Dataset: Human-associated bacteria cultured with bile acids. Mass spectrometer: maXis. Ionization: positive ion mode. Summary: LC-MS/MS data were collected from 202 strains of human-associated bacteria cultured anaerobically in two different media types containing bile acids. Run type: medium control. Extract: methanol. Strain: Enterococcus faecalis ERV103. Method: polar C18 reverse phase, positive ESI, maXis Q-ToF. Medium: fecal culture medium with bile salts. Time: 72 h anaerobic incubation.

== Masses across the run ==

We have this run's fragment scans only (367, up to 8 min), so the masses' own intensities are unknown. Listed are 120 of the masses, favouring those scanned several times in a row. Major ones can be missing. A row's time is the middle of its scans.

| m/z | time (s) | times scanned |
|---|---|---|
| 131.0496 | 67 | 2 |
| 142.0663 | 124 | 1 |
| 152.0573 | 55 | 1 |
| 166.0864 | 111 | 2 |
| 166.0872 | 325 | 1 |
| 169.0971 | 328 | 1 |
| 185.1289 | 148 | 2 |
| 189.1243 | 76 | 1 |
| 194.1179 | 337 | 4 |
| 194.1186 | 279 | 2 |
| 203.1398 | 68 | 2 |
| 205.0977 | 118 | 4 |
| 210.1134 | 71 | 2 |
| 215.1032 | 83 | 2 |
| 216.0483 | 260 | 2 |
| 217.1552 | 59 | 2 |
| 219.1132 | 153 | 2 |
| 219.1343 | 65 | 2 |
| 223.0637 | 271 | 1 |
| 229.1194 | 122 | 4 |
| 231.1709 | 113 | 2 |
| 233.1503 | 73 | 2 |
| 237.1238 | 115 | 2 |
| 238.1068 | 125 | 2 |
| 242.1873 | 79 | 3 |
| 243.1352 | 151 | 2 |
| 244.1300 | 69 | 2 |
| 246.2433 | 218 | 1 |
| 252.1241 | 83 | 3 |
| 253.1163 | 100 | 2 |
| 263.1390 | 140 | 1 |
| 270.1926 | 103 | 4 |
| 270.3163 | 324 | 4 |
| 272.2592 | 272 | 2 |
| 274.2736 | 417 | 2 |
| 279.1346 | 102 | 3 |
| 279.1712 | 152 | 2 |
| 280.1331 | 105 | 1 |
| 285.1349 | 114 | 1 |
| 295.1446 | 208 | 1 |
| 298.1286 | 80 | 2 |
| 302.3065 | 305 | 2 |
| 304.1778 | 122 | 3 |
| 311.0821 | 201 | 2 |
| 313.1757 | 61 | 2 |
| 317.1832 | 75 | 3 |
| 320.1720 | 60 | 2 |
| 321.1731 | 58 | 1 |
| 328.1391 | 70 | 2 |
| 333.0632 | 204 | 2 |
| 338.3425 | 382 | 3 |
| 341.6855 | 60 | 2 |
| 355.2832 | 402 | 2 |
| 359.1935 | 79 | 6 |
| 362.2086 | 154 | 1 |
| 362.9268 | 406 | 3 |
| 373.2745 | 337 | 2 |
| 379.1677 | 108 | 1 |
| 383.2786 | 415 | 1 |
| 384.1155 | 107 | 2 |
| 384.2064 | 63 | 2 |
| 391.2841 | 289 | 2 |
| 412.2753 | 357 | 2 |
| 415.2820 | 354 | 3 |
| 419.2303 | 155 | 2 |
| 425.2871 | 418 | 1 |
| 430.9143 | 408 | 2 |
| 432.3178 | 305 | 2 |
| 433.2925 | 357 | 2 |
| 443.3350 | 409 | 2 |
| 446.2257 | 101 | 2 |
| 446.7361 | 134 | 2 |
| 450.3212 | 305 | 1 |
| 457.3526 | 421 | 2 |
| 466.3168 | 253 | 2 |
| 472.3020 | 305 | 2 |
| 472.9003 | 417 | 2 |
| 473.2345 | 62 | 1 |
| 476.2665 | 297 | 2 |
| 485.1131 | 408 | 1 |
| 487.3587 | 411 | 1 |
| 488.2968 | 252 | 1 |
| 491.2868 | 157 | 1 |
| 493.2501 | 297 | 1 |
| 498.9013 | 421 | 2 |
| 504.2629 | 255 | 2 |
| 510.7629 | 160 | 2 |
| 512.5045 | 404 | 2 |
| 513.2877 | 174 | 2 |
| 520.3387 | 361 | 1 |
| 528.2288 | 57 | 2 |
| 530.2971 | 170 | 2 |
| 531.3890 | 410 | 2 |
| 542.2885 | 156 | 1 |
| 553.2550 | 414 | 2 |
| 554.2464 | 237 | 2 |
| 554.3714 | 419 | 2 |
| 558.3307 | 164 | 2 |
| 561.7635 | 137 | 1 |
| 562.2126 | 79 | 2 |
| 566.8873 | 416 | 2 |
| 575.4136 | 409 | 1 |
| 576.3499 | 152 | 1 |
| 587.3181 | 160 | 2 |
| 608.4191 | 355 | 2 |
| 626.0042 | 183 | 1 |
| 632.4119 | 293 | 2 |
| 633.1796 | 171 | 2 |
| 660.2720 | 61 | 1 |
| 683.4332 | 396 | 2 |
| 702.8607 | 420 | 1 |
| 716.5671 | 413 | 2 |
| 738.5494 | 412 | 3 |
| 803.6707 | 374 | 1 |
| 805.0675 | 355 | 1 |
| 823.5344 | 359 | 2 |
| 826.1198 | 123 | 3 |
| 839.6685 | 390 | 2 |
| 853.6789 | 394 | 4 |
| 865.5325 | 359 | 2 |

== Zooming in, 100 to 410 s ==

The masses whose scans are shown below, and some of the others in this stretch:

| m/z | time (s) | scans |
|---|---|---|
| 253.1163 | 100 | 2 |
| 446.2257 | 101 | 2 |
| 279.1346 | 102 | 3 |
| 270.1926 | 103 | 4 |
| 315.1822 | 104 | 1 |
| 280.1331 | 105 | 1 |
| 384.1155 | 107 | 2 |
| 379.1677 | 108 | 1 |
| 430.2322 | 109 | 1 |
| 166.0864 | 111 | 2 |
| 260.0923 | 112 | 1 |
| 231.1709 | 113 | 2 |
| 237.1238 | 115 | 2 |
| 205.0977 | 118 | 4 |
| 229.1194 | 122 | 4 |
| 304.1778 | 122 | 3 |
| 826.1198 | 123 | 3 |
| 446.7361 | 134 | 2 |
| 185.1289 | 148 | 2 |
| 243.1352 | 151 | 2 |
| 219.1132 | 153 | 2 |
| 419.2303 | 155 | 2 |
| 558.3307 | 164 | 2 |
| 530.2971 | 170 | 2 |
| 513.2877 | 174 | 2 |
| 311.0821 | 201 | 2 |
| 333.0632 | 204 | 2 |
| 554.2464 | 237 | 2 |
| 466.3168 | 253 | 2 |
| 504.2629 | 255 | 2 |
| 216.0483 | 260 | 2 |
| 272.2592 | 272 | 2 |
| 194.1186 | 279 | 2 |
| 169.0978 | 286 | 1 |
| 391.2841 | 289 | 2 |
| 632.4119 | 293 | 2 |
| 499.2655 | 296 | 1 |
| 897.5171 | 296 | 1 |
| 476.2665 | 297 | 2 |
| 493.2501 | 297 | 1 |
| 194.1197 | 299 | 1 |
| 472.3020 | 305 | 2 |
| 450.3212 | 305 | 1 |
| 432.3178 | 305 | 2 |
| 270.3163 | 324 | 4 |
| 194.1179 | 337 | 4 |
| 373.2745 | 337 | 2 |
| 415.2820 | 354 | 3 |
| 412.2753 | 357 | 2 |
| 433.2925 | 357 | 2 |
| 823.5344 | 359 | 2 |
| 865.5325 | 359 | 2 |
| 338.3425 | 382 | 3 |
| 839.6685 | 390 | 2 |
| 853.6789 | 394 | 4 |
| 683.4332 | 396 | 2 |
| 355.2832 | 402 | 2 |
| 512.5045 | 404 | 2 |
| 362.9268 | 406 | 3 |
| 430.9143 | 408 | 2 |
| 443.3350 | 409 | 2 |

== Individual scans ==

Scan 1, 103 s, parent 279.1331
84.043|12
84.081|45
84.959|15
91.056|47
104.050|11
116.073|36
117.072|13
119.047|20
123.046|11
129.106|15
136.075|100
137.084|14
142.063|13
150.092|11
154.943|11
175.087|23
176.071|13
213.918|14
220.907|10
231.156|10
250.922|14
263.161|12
[M+H]+ of C14H18N2O4; a weak lead is tyrosyl-proline, NC(Cc1ccc(O)cc1)C(=O)N1CCCC1C(=O)O or something close to it.

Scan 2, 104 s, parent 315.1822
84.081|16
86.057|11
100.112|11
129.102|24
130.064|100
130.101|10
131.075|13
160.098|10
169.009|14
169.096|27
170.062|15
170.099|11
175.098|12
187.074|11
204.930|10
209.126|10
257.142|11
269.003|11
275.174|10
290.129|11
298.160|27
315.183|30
Ion formula probably C17H23N4O2+. This scan alone may not settle the call.

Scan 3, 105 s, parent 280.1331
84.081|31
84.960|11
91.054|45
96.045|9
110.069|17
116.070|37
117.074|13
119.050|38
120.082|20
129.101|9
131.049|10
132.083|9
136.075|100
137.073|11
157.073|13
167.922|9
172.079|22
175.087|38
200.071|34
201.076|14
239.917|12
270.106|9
C18H18NO2+; most likely C18H17NO2 as [M+H]+. No structure assigned. Confidence 0.80.
Peak assignments:
200.071 C12H10NO2+ (loss of C6H8)
136.075 C8H10NO+
131.049 C9H7O+
119.050 C8H7O+
116.070 C5H10NO2+
96.045 C5H6NO+
91.054 C7H7+
84.081 C5H10N+

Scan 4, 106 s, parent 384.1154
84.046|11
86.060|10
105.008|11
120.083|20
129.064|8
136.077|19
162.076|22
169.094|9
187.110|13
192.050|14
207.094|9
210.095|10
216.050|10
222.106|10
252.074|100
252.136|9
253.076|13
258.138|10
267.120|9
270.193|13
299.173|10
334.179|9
Tentatively S-N6-succinyladenosine, O=C(O)CC(Nc1ncnc2c1ncn2C1OC(CO)C(O)C1O)C(=O)O (C14H17N5O8, [M+H]+). Confidence 0.54.
Possible structures for C14H17N5O8 [M+H]+ (probability):
S-N6-succinyladenosine, O=C(O)CC(Nc1ncnc2c1ncn2C1OC(CO)C(O)C1O)C(=O)O 0.54
not listed 0.46
Peak assignments:
216.050 C8H10NO6+
192.050 C6H10NO6+
187.110 C11H13N3+•
162.076 C6H12NO4+
86.060 C4H8NO+

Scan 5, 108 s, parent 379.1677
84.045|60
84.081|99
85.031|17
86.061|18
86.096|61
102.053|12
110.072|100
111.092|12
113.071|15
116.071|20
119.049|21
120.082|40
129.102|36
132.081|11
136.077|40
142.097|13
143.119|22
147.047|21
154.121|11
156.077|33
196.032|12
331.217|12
By mass alone: 142.097 C6H12N3O+, 132.081 C9H10N+, 116.071 C5H10NO2+, 113.071 C5H9N2O+, 111.092 C6H11N2+, 86.096 C5H12N+, 86.061 C4H8NO+, 84.081 C5H10N+, 84.045 C4H6NO+. Possible markers: 86.096 (leucine or isoleucine immonium), 84.081 (lysine or pipecolate immonium), 84.045 (glutamate or glutamine fragment).

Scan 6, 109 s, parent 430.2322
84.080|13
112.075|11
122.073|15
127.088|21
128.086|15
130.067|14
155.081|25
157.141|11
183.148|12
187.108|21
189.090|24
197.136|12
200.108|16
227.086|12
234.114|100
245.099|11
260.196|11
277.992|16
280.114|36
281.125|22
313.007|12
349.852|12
By mass alone: 84.080 C5H10N+.

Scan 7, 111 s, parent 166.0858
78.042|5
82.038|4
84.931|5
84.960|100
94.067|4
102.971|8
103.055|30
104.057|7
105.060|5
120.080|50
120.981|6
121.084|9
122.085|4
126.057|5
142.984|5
The ion is C9H12NO2+. This scan alone may not settle the call. Some main peaks are unassigned, so the spectrum may be mixed.

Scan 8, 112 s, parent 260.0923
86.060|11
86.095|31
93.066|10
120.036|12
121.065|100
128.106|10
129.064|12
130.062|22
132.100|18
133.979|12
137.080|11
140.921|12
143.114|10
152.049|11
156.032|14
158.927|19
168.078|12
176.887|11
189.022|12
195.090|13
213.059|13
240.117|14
Ion formula probably C14H14NO4+.

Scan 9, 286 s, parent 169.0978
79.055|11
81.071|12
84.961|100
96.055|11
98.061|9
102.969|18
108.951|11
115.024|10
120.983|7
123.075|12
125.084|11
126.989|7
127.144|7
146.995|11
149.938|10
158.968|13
Ion formula probably C8H13N2O2+. This scan alone may not settle the call. Some main peaks are unassigned, so the spectrum may be mixed.

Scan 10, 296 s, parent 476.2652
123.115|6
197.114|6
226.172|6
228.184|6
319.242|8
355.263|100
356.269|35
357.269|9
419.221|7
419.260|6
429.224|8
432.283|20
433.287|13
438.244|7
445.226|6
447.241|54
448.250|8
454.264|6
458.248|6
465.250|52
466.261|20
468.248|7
Not annotated.

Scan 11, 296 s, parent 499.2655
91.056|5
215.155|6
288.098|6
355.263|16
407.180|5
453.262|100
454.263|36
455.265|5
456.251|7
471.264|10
Ion formula probably C27H40NaO7+. This scan alone may not settle the call. Confidence 0.78.
Peak assignments:
453.262 C26H38NaO5+ (loss of CH2O2)
355.263 C24H35O2+

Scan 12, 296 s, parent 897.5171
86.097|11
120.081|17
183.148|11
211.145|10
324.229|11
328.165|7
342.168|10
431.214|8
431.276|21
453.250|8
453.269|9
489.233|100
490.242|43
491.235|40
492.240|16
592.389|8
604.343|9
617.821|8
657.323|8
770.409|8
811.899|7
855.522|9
By mass alone: 120.081 C8H10N+, 86.097 C5H12N+. Possible markers: 120.081 (phenylalanine immonium).

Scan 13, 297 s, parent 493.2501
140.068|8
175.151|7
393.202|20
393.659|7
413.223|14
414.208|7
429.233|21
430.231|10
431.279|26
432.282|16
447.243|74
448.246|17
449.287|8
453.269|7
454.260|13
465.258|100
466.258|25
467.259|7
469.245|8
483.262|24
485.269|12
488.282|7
Neutral losses: CH2O2 to 447.243, CH2O2 + H2O to 429.233.

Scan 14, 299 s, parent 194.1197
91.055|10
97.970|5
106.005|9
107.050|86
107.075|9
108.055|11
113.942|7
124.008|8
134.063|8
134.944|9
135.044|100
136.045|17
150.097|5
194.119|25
By mass alone: 107.050 C7H7O+, 91.055 C7H7+.

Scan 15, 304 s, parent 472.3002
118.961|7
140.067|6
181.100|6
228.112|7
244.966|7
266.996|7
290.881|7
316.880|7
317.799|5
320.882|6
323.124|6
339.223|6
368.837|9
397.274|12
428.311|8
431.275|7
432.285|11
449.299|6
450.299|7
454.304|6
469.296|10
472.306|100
Ion formula probably C26H43NNaO5+. This scan alone may not settle the call.

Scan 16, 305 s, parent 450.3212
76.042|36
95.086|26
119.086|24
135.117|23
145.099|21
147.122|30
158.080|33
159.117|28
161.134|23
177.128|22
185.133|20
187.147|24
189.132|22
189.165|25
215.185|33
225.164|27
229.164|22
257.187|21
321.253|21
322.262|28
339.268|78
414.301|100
C26H44NO5+; most likely C26H43NO5 as [M+H]+. No structure assigned.

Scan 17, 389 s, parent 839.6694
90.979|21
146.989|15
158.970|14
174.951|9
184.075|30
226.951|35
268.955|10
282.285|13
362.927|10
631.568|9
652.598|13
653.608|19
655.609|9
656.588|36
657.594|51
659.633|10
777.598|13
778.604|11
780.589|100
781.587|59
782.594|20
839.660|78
Tentatively the lipid PC O-40:5 (C48H88NO7P, [M+NH4]+). This scan alone may not settle the call. Confidence 0.67.
Peak assignments:
839.660 precursor
781.587 C44H82N2O7P+ (loss of C4H10)
780.589 C45H83NO7P+ (loss of C3H9N)
184.075 C12H10NO+

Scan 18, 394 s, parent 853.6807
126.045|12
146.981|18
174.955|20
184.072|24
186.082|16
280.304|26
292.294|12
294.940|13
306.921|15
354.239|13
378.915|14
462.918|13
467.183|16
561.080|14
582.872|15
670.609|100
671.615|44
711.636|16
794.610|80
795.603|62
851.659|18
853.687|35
The ion is C47H95N2NaO7P+. This scan alone may not settle the call.

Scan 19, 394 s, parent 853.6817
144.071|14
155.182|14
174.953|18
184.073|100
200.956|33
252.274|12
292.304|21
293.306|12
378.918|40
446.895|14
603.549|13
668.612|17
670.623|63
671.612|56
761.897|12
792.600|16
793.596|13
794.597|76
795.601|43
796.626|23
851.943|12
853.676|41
The ion is C47H95N2NaO7P+. Confidence 0.91. Likely class: Sphingolipids. This scan alone may not settle the call.
Peak assignments:
853.676 precursor
795.601 C43H85N2NaO7P+ (loss of C4H10)

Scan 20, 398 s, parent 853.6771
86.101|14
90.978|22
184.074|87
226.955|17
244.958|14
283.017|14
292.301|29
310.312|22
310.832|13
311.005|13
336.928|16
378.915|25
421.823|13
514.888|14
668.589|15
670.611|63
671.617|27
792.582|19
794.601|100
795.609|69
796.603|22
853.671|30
Likely the lipid SM 42:1;O3 (C47H95N2O7P, [M+Na]+). Confidence 0.74.
Peak assignments:
853.671 precursor
794.601 C44H86NNaO7P+ (loss of C3H9N)
292.301 C20H38N+

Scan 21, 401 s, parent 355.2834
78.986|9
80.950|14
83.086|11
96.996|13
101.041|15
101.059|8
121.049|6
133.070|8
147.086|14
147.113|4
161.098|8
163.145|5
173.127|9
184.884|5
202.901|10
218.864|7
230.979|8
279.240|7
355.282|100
Ion formula probably C21H39O4+. This scan alone may not settle the call.

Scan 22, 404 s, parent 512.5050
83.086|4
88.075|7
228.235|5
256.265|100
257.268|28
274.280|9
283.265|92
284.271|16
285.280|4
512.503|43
The ion is C32H66NO3+. This scan alone may not settle the call.

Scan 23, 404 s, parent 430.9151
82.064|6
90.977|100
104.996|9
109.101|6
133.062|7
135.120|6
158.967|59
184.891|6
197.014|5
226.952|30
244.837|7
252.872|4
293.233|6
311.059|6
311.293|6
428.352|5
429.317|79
Likely salt cluster ion. Confidence 0.80.

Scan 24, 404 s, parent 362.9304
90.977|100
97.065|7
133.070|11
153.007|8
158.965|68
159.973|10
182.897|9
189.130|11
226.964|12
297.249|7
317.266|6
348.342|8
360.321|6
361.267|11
Likely inorganic or metal-containing ion. Confidence 0.80.

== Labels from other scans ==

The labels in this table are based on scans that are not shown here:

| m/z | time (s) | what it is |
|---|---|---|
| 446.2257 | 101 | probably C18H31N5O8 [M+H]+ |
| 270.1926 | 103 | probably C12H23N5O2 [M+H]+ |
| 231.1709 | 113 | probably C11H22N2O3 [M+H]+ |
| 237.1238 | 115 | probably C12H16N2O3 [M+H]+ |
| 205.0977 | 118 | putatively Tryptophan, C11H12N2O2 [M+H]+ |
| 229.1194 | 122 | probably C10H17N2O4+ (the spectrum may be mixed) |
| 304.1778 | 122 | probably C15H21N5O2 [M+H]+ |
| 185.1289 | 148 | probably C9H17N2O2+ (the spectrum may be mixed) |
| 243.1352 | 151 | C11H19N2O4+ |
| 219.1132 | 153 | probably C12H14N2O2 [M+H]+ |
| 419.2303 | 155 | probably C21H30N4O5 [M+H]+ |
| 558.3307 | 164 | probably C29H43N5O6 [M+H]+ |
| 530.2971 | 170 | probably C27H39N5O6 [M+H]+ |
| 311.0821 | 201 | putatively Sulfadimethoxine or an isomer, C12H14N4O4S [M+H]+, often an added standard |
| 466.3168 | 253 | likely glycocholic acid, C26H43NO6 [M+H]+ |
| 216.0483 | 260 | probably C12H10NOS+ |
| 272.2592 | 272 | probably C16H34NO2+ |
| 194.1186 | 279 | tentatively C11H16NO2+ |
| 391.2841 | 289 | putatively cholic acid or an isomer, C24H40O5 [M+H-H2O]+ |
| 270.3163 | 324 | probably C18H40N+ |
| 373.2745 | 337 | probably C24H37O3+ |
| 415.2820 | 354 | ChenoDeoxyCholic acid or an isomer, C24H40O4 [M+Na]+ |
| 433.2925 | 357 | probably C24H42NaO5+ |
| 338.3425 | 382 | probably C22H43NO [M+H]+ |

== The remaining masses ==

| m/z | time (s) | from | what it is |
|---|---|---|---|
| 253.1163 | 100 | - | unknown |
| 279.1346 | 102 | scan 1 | tentatively tyrosyl-proline or an isomer, C14H18N2O4 [M+H]+ |
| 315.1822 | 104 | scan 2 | tentatively C17H23N4O2+ |
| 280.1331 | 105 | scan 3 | probably C18H17NO2 [M+H]+ |
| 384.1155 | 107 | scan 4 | tentatively S-N6-succinyladenosine, C14H17N5O8 [M+H]+ |
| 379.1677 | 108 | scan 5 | unknown |
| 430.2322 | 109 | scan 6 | unknown |
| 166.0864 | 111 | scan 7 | probably C9H12NO2+ (the spectrum may be mixed) |
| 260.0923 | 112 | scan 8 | tentatively C14H14NO4+ |
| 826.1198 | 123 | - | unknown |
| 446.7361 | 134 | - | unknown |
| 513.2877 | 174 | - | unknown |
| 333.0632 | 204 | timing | probably [M+Na]+ of the molecule that gives 311.0821 (putatively Sulfadimethoxine or an isomer), often an added standard |
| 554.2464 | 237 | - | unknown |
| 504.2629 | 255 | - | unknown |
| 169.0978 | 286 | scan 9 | tentatively C8H13N2O2+ (the spectrum may be mixed) |
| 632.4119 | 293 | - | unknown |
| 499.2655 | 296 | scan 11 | tentatively C27H40NaO7+ |
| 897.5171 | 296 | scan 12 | unknown |
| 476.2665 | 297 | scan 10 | unknown |
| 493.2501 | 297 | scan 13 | unknown |
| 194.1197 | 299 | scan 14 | unknown |
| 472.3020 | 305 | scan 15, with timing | probably [M+Na]+ of the molecule that gives 450.3212 (C26H43NO5) |
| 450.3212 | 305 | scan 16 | probably C26H43NO5 [M+H]+ |
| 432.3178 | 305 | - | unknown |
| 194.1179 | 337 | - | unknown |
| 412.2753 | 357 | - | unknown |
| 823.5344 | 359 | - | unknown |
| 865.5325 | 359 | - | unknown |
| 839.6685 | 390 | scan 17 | tentatively PC O-40:5, C48H88NO7P [M+NH4]+ |
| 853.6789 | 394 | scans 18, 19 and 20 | likely SM 42:1;O3, C47H95N2O7P [M+Na]+ |
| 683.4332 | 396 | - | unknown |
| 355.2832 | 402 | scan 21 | tentatively C21H39O4+ |
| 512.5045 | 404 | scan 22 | probably C32H66NO3+ |
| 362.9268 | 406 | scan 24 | probably an inorganic or metal-containing ion |
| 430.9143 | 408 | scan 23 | probably a salt cluster ion |
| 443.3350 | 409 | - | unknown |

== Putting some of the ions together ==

- At 201 s, 2 masses probably come from one molecule, putatively Sulfadimethoxine or an isomer (C12H14N4O4S), often an added standard: 311.0821 [M+H]+ and 333.0632 [M+Na]+.
- At 305 s, 2 masses probably come from one molecule, C26H43NO5: 450.3212 [M+H]+ and 472.3020 [M+Na]+.